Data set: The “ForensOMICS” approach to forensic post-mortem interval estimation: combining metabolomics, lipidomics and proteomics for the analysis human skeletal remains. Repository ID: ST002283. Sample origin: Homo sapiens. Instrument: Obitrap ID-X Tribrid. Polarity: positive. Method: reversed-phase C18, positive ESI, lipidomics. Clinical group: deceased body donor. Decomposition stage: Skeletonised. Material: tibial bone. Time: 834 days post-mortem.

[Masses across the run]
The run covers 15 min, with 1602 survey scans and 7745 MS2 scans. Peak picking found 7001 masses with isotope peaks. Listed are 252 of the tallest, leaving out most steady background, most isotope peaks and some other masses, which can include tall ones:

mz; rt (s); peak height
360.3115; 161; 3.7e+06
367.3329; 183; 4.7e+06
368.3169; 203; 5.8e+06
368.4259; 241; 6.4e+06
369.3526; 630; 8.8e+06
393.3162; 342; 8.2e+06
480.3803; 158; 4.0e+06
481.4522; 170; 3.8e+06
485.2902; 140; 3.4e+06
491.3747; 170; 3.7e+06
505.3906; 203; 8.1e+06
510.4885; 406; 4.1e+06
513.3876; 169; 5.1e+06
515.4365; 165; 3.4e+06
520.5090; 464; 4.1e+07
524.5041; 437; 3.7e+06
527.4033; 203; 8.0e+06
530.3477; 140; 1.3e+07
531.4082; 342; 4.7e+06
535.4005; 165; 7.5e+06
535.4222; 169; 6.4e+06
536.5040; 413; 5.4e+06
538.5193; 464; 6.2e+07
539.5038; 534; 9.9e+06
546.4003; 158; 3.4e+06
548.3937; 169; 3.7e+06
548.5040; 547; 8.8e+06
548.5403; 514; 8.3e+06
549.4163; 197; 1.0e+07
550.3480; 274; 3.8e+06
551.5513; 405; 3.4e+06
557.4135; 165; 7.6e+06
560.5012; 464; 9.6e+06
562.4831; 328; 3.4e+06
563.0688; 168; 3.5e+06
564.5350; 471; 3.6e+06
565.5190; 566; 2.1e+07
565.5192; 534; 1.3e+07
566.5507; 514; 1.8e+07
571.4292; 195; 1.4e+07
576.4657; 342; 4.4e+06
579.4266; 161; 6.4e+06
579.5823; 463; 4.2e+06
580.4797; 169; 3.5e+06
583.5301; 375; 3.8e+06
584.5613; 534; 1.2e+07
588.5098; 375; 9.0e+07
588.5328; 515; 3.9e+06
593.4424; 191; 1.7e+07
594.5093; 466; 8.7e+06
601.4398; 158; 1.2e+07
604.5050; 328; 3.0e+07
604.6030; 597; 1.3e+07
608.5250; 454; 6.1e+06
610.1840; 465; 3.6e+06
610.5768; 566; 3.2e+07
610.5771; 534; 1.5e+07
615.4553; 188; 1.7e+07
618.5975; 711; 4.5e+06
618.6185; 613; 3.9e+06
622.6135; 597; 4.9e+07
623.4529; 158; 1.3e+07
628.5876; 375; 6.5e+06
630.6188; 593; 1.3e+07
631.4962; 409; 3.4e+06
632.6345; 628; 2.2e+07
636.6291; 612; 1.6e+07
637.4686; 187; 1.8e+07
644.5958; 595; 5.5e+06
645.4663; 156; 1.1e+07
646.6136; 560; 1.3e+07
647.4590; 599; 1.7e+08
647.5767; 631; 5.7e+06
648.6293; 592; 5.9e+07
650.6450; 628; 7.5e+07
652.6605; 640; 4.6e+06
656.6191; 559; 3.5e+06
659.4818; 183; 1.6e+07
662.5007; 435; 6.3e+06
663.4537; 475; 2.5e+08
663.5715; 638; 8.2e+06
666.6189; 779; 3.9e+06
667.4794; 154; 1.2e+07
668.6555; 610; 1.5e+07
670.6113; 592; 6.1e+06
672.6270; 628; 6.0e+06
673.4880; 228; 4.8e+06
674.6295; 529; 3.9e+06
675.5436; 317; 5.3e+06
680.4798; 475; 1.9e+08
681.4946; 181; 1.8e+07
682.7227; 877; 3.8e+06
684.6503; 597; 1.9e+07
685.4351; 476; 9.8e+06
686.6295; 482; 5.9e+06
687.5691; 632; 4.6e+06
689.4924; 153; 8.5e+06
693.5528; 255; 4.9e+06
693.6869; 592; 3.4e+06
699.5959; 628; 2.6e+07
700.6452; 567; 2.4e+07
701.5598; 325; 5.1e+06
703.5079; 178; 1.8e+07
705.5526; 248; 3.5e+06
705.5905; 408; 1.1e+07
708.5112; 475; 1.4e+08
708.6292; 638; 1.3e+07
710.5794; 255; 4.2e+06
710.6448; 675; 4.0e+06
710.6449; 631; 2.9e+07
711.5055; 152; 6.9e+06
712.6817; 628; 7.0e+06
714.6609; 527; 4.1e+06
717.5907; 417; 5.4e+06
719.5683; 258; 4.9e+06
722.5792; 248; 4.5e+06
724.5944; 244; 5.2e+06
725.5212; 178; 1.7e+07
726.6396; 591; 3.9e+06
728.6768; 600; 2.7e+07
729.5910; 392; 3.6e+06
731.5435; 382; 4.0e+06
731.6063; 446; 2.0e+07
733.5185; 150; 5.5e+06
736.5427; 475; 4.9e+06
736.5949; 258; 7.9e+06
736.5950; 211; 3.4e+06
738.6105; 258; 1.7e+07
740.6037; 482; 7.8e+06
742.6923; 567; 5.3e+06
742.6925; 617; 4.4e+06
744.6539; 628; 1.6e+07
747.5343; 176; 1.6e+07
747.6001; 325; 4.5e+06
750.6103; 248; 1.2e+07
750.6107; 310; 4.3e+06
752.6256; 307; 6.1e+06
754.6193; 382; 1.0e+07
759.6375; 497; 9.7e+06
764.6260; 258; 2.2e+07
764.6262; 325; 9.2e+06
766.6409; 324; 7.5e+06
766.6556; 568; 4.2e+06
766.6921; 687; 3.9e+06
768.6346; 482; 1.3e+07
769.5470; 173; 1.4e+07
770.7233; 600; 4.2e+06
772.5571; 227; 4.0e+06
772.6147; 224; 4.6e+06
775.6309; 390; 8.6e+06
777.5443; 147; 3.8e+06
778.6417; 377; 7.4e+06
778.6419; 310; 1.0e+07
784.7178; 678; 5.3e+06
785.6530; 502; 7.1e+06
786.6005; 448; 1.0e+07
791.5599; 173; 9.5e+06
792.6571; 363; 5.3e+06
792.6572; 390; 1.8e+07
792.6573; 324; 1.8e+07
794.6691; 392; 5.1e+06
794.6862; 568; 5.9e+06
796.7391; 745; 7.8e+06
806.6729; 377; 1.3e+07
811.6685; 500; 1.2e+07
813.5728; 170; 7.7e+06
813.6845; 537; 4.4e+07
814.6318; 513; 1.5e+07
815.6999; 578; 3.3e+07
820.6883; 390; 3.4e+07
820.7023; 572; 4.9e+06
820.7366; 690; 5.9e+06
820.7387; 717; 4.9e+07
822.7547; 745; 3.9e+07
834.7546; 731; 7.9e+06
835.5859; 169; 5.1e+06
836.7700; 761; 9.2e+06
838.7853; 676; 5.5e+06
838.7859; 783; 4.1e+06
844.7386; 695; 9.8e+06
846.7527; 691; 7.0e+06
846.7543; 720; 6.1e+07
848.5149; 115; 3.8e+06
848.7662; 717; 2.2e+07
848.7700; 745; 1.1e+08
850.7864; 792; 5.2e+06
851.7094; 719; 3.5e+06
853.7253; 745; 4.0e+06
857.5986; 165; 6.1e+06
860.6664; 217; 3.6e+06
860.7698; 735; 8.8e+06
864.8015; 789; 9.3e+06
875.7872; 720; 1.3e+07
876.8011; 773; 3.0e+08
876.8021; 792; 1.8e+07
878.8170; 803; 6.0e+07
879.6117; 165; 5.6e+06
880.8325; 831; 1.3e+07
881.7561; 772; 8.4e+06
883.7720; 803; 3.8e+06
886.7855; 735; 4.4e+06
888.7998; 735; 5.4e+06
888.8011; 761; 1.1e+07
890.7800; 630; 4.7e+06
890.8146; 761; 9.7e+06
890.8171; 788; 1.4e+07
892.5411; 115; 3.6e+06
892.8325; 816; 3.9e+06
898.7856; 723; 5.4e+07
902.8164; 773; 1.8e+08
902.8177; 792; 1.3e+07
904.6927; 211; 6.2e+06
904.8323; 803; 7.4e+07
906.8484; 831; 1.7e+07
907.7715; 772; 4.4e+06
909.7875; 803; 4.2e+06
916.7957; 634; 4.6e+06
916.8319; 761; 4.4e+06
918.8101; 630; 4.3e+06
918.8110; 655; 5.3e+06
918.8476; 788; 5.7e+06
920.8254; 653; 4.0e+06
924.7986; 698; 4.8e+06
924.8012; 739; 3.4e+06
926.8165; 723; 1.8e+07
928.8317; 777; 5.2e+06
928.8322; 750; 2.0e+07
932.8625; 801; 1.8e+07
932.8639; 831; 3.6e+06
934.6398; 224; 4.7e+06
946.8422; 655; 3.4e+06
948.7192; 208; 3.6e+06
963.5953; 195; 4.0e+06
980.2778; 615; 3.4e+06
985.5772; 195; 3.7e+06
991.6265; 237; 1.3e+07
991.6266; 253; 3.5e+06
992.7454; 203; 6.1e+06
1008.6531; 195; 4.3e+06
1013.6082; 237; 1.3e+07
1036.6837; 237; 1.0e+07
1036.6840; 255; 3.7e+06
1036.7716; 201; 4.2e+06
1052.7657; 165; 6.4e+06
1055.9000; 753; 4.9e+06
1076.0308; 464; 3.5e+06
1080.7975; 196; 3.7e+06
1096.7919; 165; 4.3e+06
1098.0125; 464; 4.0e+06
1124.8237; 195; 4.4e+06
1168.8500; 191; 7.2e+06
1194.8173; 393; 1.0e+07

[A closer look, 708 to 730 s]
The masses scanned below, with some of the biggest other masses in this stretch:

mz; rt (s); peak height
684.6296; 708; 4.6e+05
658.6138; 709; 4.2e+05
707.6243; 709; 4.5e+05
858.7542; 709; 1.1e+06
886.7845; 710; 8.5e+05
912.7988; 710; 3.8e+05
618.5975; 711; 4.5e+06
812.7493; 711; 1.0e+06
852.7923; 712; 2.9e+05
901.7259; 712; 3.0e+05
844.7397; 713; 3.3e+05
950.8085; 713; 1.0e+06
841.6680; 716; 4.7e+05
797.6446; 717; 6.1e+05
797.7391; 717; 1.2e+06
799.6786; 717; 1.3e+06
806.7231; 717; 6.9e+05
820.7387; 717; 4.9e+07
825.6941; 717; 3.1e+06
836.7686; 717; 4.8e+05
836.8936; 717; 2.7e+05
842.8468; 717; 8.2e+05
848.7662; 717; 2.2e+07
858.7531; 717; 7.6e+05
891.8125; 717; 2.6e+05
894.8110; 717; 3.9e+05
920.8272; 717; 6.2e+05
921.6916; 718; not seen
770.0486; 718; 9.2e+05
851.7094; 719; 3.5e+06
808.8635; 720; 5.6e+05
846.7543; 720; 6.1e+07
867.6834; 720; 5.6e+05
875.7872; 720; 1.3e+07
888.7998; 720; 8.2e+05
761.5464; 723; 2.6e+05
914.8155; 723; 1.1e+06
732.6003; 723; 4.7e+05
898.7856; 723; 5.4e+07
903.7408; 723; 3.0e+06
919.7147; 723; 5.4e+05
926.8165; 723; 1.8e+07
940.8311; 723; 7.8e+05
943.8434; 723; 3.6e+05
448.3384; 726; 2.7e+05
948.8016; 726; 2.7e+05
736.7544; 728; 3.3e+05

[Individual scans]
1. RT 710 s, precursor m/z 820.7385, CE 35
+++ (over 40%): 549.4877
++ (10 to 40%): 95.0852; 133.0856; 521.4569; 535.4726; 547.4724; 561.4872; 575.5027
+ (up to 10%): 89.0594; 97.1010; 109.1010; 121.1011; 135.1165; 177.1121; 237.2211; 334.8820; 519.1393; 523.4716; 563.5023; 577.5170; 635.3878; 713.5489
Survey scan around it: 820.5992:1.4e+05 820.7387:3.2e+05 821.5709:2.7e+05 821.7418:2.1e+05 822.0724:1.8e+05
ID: Level 3: TG 48:2 | C51H94O6 | [M+NH4]+. Only the total of carbons and double bonds is known.
Fragment ions:
- 95.0852 = C7H11+
- 97.1010 = C7H13+
- 109.1010 = C8H13+
- 121.1011 = C9H13+
- 135.1165 = C10H15+
- 237.2211 = C16H29O+
- 521.4569 = C33H61O4+
- 523.4716 = C33H63O4+
- 535.4726 = C34H63O4+
- 547.4724 = C35H63O4+
- 549.4877 = C35H65O4+
- 561.4872 = C36H65O4+
- 575.5027 = C37H67O4+
- 577.5170 = C37H69O4+

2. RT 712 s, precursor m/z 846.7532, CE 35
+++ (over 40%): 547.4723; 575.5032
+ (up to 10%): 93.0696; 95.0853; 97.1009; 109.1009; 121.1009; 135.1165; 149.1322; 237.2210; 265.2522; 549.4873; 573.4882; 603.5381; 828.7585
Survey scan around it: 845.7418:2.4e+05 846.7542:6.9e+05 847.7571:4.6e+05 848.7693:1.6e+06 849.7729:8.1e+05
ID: Level 3: TG 50:3 | C53H96O6 | [M+NH4]+. Only the total of carbons and double bonds is known.
Fragment ions:
- 95.0853 = C7H11+
- 121.1009 = C9H13+
- 135.1165 = C10H15+
- 237.2210 = C16H29O+
- 547.4723 = C35H63O4+
- 575.5032 = C37H67O4+

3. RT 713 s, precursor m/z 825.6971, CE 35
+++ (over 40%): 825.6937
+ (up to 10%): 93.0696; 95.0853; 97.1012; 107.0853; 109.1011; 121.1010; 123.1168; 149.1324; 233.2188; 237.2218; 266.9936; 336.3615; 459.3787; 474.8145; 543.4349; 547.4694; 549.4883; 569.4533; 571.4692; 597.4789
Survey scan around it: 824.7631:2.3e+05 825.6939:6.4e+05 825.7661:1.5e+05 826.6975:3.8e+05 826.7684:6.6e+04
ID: Elutes with scan 1, and together they fit one molecule, C51H94O6, as [M+NH4]+ there and [M+Na]+ here. So this ion is probably C51H94NaO6+.
Fragment ions:
- 93.0696 = C7H9+
- 95.0853 = C7H11+
- 97.1012 = C7H13+
- 107.0853 = C8H11+
- 109.1011 = C8H13+
- 121.1010 = C9H13+
- 123.1168 = C9H15+
- 149.1324 = C11H17+
- 237.2218 = C16H29O+
- 459.3787 = C28H52NaO3+
- 549.4883 = C35H65O4+
- 569.4533 = C35H62NaO4+
- 825.6937 = C51H94NaO6+ precursor

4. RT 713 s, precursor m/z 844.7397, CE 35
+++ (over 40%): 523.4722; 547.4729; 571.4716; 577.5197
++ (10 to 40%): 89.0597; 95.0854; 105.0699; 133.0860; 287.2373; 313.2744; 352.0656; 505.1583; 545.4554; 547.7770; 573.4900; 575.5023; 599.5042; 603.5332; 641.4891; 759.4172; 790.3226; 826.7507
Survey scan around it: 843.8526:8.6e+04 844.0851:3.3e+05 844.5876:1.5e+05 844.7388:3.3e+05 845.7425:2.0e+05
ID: Likely formula C53H94O6 ([M+NH4]+, ion C53H98NO6+). (p = 0.94). Likely class: Glycerolipids.
Fragment ions:
- 95.0854 = C7H11+
- 105.0699 = C8H9+
- 287.2373 = C20H31O+
- 313.2744 = C19H37O3+
- 523.4722 = C33H63O4+
- 545.4554 = C35H61O4+
- 547.4729 = C35H63O4+
- 571.4716 = C37H63O4+
- 575.5023 = C37H67O4+
- 577.5197 = C37H69O4+
- 599.5042 = C39H67O4+
- 603.5332 = C39H71O4+

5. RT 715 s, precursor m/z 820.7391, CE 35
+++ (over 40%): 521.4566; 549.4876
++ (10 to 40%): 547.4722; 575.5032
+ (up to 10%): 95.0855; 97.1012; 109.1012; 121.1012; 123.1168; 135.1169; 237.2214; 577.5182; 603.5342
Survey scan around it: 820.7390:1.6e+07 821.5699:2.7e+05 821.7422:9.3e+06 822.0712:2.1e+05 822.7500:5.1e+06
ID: [M+NH4]+ of TG 48:2, C51H94O6 (rule-based lipid annotation).
Fragment ions:
- 95.0855 = C7H11+
- 109.1012 = C8H13+
- 121.1012 = C9H13+
- 135.1169 = C10H15+
- 521.4566 = C33H61O4+
- 547.4722 = C35H63O4+
- 549.4876 = C35H65O4+
- 575.5032 = C37H67O4+
- 577.5182 = C37H69O4+
- 603.5342 = C39H71O4+

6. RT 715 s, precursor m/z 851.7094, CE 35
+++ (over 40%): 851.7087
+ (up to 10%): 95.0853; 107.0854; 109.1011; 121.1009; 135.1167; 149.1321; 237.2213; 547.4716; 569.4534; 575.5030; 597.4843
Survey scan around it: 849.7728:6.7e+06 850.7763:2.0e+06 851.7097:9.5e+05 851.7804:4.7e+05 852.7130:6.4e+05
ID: Comes out with scan 2, and the two masses fit one molecule, C53H96O6, as [M+NH4]+ there and [M+Na]+ here. The ion is then C53H96NaO6+.
Fragment ions:
- 95.0853 = C7H11+
- 107.0854 = C8H11+
- 109.1011 = C8H13+
- 121.1009 = C9H13+
- 135.1167 = C10H15+
- 149.1321 = C11H17+
- 237.2213 = C16H29O+
- 547.4716 = C35H63O4+
- 575.5030 = C37H67O4+
- 597.4843 = C37H66NaO4+
- 851.7087 = C53H96NaO6+ precursor

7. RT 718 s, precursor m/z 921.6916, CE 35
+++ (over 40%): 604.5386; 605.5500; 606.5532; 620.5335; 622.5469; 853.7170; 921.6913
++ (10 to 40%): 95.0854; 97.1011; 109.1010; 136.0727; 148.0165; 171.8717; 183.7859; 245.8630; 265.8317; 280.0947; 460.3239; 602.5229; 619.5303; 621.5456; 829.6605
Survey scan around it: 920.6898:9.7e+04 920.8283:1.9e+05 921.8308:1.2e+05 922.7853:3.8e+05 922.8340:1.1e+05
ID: By mass alone: 109.1010 C8H13+, 97.1011 C7H13+, 95.0854 C7H11+.

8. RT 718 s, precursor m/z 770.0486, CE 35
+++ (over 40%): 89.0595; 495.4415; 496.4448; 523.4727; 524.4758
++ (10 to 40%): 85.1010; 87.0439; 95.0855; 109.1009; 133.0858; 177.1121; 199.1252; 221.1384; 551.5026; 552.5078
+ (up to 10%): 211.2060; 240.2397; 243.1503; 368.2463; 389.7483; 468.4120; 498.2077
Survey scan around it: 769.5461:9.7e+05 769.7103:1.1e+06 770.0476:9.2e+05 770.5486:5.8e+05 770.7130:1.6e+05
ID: By mass alone: 109.1009 C8H13+, 95.0855 C7H11+, 89.0595 C4H9O2+, 87.0439 C4H7O2+, 85.1010 C6H13+. Commonly read as 89.0595 (polyethylene glycol unit), though other structures fit. The spectrum may be mixed.

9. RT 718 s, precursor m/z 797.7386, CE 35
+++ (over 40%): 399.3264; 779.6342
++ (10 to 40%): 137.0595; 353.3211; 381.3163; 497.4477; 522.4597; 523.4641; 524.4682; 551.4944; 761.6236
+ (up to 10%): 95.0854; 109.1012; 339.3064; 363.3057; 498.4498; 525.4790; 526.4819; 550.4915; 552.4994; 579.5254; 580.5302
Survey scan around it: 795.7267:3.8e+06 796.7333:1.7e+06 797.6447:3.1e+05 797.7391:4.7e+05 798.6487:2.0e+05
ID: Best ion formula, uncertain: C49H98NO6+.

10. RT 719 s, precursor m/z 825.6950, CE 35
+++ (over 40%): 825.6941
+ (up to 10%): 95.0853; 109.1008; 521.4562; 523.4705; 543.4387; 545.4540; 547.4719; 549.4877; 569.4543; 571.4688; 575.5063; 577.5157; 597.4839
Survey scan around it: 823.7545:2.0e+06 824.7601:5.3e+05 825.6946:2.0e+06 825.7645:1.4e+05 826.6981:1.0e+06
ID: Elutes with scan 1, and together they fit one molecule, C51H94O6, as [M+NH4]+ there and [M+Na]+ here. The ion is then C51H94NaO6+.
Fragment ions:
- 95.0853 = C7H11+
- 109.1008 = C8H13+
- 521.4562 = C33H61O4+
- 547.4719 = C35H63O4+
- 549.4877 = C35H65O4+
- 569.4543 = C35H62NaO4+
- 571.4688 = C35H64NaO4+
- 577.5157 = C35H70NaO4+
- 597.4839 = C37H66NaO4+
- 825.6941 = C51H94NaO6+ precursor

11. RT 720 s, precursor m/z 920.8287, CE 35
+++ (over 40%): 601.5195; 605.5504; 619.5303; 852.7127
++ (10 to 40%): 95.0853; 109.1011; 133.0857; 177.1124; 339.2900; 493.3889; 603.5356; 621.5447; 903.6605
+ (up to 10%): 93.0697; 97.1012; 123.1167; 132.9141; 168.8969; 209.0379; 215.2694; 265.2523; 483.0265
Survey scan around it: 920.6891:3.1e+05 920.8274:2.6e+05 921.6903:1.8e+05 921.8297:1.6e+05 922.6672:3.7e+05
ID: Best ion formula, uncertain: C57H110NO7+. The spectrum may be mixed.
Fragment ions:
- 93.0697 = C7H9+
- 95.0853 = C7H11+
- 97.1012 = C7H13+
- 109.1011 = C8H13+
- 123.1167 = C9H15+
- 265.2523 = C18H33O+
- 339.2900 = C21H39O3+
- 493.3889 = C30H53O5+
- 603.5356 = C39H71O4+
- 605.5504 = C39H73O4+
- 619.5303 = C39H71O5+
- 621.5447 = C39H73O5+

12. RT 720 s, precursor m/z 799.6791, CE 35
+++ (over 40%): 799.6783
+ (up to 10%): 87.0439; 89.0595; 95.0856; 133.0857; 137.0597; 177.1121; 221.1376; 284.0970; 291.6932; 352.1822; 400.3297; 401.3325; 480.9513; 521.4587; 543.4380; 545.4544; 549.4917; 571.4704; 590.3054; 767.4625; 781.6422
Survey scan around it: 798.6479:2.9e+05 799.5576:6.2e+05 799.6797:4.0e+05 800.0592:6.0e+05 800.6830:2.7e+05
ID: Best ion formula, uncertain: C49H92NaO6+. The spectrum may be mixed.
Fragment ions:
- 87.0439 = C4H7O2+
- 95.0856 = C7H11+
- 137.0597 = C8H9O2+
- 543.4380 = C33H60NaO4+
- 571.4704 = C35H64NaO4+
- 799.6783 = C49H92NaO6+ precursor

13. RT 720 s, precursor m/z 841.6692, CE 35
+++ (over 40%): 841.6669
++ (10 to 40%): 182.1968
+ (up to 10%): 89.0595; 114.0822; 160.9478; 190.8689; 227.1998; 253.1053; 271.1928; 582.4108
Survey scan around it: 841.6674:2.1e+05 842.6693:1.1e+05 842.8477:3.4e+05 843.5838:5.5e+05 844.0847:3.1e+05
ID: Appears at about the same time as scan 1, and together they fit one molecule, C51H94O6, as [M+NH4]+ there and [M+K]+ here. That would make the ion C51H94KO6+.

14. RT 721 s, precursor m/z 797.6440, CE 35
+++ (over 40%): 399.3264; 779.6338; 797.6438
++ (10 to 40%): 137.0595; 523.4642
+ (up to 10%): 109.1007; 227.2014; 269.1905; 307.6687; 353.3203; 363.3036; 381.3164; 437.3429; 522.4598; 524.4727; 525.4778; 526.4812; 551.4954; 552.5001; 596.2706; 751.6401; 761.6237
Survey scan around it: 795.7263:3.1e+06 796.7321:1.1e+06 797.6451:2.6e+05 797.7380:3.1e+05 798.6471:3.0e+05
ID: The ion at 399.3264 would be the monomer if this is a proton-bound dimer. Precursor loses H2O to 779.6338. By mass alone: 109.1007 C8H13+. The spectrum may be mixed.

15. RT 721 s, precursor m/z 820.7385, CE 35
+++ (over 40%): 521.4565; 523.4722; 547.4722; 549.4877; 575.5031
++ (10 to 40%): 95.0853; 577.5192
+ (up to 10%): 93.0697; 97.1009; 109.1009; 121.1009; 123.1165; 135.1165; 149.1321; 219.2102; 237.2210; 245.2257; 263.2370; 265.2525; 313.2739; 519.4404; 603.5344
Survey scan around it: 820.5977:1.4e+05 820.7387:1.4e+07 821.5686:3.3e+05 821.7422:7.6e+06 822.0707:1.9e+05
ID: [M+NH4]+ of TG 48:2, C51H94O6 (rule-based lipid annotation). Sum composition; the individual chains are not resolved.
Fragment ions:
- 95.0853 = C7H11+
- 109.1009 = C8H13+
- 121.1009 = C9H13+
- 123.1165 = C9H15+
- 135.1165 = C10H15+
- 313.2739 = C19H37O3+
- 521.4565 = C33H61O4+
- 523.4722 = C33H63O4+
- 547.4722 = C35H63O4+
- 549.4877 = C35H65O4+
- 575.5031 = C37H67O4+
- 577.5192 = C37H69O4+
- 603.5344 = C39H71O4+

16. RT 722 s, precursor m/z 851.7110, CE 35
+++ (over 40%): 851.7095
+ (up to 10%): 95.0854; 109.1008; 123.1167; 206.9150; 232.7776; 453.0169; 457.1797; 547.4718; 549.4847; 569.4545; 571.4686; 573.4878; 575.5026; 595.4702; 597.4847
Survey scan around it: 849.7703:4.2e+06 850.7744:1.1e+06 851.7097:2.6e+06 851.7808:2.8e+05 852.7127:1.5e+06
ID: Elutes with scan 2, and the two masses fit one molecule, C53H96O6, as [M+NH4]+ there and [M+Na]+ here. So this ion is probably C53H96NaO6+.
Fragment ions:
- 95.0854 = C7H11+
- 109.1008 = C8H13+
- 123.1167 = C9H15+
- 547.4718 = C35H63O4+
- 571.4686 = C35H64NaO4+
- 573.4878 = C37H65O4+
- 595.4702 = C37H64NaO4+
- 851.7095 = C53H96NaO6+ precursor

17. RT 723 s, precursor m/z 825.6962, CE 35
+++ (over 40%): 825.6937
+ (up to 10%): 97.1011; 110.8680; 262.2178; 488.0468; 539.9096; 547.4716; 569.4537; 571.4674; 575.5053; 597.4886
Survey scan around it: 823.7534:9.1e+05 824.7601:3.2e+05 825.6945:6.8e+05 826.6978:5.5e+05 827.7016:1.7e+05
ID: This mass peaks at the same time as that of scan 1, and the two masses fit one molecule, C51H94O6, as [M+NH4]+ there and [M+Na]+ here. The ion is then C51H94NaO6+.
Fragment ions:
- 97.1011 = C7H13+
- 547.4716 = C35H63O4+
- 569.4537 = C35H62NaO4+
- 571.4674 = C35H64NaO4+
- 825.6937 = C51H94NaO6+ precursor

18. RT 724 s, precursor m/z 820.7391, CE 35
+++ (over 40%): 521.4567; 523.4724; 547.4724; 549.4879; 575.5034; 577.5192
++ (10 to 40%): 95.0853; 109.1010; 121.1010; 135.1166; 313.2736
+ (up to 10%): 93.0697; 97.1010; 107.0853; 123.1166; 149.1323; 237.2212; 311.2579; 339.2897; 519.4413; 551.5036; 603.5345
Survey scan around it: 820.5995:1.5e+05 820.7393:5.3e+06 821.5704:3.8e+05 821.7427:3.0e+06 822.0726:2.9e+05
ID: triacylglycerol; TG 48:2; C51H94O6; [M+NH4]+.
Fragment ions:
- 93.0697 = C7H9+
- 95.0853 = C7H11+
- 97.1010 = C7H13+
- 109.1010 = C8H13+
- 121.1010 = C9H13+
- 123.1166 = C9H15+
- 135.1166 = C10H15+
- 149.1323 = C11H17+
- 237.2212 = C16H29O+
- 313.2736 = C19H37O3+
- 339.2897 = C21H39O3+
- 519.4413 = C33H59O4+
- 521.4567 = C33H61O4+
- 523.4724 = C33H63O4+
- 547.4724 = C35H63O4+
- 549.4879 = C35H65O4+
- 551.5036 = C35H67O4+
- 575.5034 = C37H67O4+
- 577.5192 = C37H69O4+
- 603.5345 = C39H71O4+

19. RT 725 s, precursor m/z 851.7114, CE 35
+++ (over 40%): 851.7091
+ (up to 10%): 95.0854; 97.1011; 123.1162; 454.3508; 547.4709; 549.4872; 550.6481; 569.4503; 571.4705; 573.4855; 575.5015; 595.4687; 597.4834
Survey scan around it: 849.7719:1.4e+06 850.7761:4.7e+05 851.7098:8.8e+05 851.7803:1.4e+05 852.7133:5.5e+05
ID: This mass peaks at the same time as that of scan 2, and the two masses fit one molecule, C53H96O6, as [M+NH4]+ there and [M+Na]+ here. That would make the ion C53H96NaO6+.
Fragment ions:
- 95.0854 = C7H11+
- 97.1011 = C7H13+
- 123.1162 = C9H15+
- 549.4872 = C35H65O4+
- 595.4687 = C37H64NaO4+
- 597.4834 = C37H66NaO4+
- 851.7091 = C53H96NaO6+ precursor

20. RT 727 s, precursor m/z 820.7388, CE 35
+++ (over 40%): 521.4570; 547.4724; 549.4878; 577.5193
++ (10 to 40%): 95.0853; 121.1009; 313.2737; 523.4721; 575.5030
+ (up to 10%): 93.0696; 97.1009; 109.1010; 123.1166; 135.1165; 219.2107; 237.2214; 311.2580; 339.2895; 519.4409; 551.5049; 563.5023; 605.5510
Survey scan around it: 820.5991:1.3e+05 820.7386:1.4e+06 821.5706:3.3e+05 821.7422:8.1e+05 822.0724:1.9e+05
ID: Level 3: TG 48:2 | C51H94O6 | [M+NH4]+. Only the total of carbons and double bonds is known.
Fragment ions:
- 95.0853 = C7H11+
- 97.1009 = C7H13+
- 109.1010 = C8H13+
- 121.1009 = C9H13+
- 135.1165 = C10H15+
- 219.2107 = C16H27+
- 237.2214 = C16H29O+
- 311.2580 = C19H35O3+
- 313.2737 = C19H37O3+
- 339.2895 = C21H39O3+
- 519.4409 = C33H59O4+
- 521.4570 = C33H61O4+
- 523.4721 = C33H63O4+
- 547.4724 = C35H63O4+
- 549.4878 = C35H65O4+
- 551.5049 = C35H67O4+
- 575.5030 = C37H67O4+
- 577.5193 = C37H69O4+
- 605.5510 = C39H73O4+

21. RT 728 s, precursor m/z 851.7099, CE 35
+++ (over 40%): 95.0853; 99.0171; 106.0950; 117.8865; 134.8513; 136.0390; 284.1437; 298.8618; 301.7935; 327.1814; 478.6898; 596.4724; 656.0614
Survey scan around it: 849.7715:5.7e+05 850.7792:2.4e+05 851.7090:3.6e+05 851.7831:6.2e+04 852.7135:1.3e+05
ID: This mass peaks at the same time as that of scan 2, and together they fit one molecule, C53H96O6, as [M+NH4]+ there and [M+Na]+ here. The ion is then C53H96NaO6+.

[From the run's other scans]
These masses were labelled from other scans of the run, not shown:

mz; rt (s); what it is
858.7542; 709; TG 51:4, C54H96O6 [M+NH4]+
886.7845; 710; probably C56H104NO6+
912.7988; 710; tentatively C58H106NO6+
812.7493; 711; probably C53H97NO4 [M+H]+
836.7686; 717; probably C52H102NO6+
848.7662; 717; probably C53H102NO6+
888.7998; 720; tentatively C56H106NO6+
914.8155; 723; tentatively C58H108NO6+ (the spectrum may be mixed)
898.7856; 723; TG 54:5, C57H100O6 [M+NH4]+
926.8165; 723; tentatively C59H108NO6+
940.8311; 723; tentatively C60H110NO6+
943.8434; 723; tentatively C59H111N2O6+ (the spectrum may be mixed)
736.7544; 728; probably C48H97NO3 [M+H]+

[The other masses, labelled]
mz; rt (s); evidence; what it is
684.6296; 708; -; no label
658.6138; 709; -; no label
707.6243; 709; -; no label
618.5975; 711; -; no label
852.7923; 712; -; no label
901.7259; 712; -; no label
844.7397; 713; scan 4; probably C53H94O6 [M+NH4]+
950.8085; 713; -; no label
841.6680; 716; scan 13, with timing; probably [M+K]+ of the molecule that gives 820.7387 (TG 48:2)
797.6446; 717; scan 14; no label
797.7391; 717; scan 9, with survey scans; probably an isotope peak of 794.7233
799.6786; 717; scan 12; tentatively C49H92NaO6+ (the spectrum may be mixed)
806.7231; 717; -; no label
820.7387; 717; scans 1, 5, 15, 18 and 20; TG 48:2, C51H94O6 [M+NH4]+
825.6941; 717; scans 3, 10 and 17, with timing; probably [M+Na]+ of the molecule that gives 820.7387 (TG 48:2)
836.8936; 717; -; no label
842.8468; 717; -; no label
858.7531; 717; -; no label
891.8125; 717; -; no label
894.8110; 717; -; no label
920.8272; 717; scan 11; tentatively C57H110NO7+ (the spectrum may be mixed)
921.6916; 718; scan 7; no label
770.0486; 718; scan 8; no label
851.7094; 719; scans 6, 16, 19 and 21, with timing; probably [M+Na]+ of the molecule that gives 846.7543 (TG 50:3)
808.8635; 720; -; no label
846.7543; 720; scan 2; TG 50:3, C53H96O6 [M+NH4]+
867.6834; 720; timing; probably [M+K]+ of the molecule that gives 846.7543 (TG 50:3)
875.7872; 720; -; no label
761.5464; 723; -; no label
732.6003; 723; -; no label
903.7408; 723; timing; probably [M+Na]+ of the molecule that gives 898.7856 (TG 54:5)
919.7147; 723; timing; probably [M+K]+ of the molecule that gives 898.7856 (TG 54:5)
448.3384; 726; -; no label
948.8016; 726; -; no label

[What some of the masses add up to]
- At 717 s, 3 masses probably come from one molecule, TG 48:2 (C51H94O6): 820.7387 [M+NH4]+, 825.6941 [M+Na]+ and 841.6680 [M+K]+.
- At 720 s, 3 masses probably come from one molecule, TG 50:3 (C53H96O6): 846.7543 [M+NH4]+, 851.7094 [M+Na]+ and 867.6834 [M+K]+.
- At 723 s, 3 masses probably come from one molecule, TG 54:5 (C57H100O6): 898.7856 [M+NH4]+, 903.7408 [M+Na]+ and 919.7147 [M+K]+.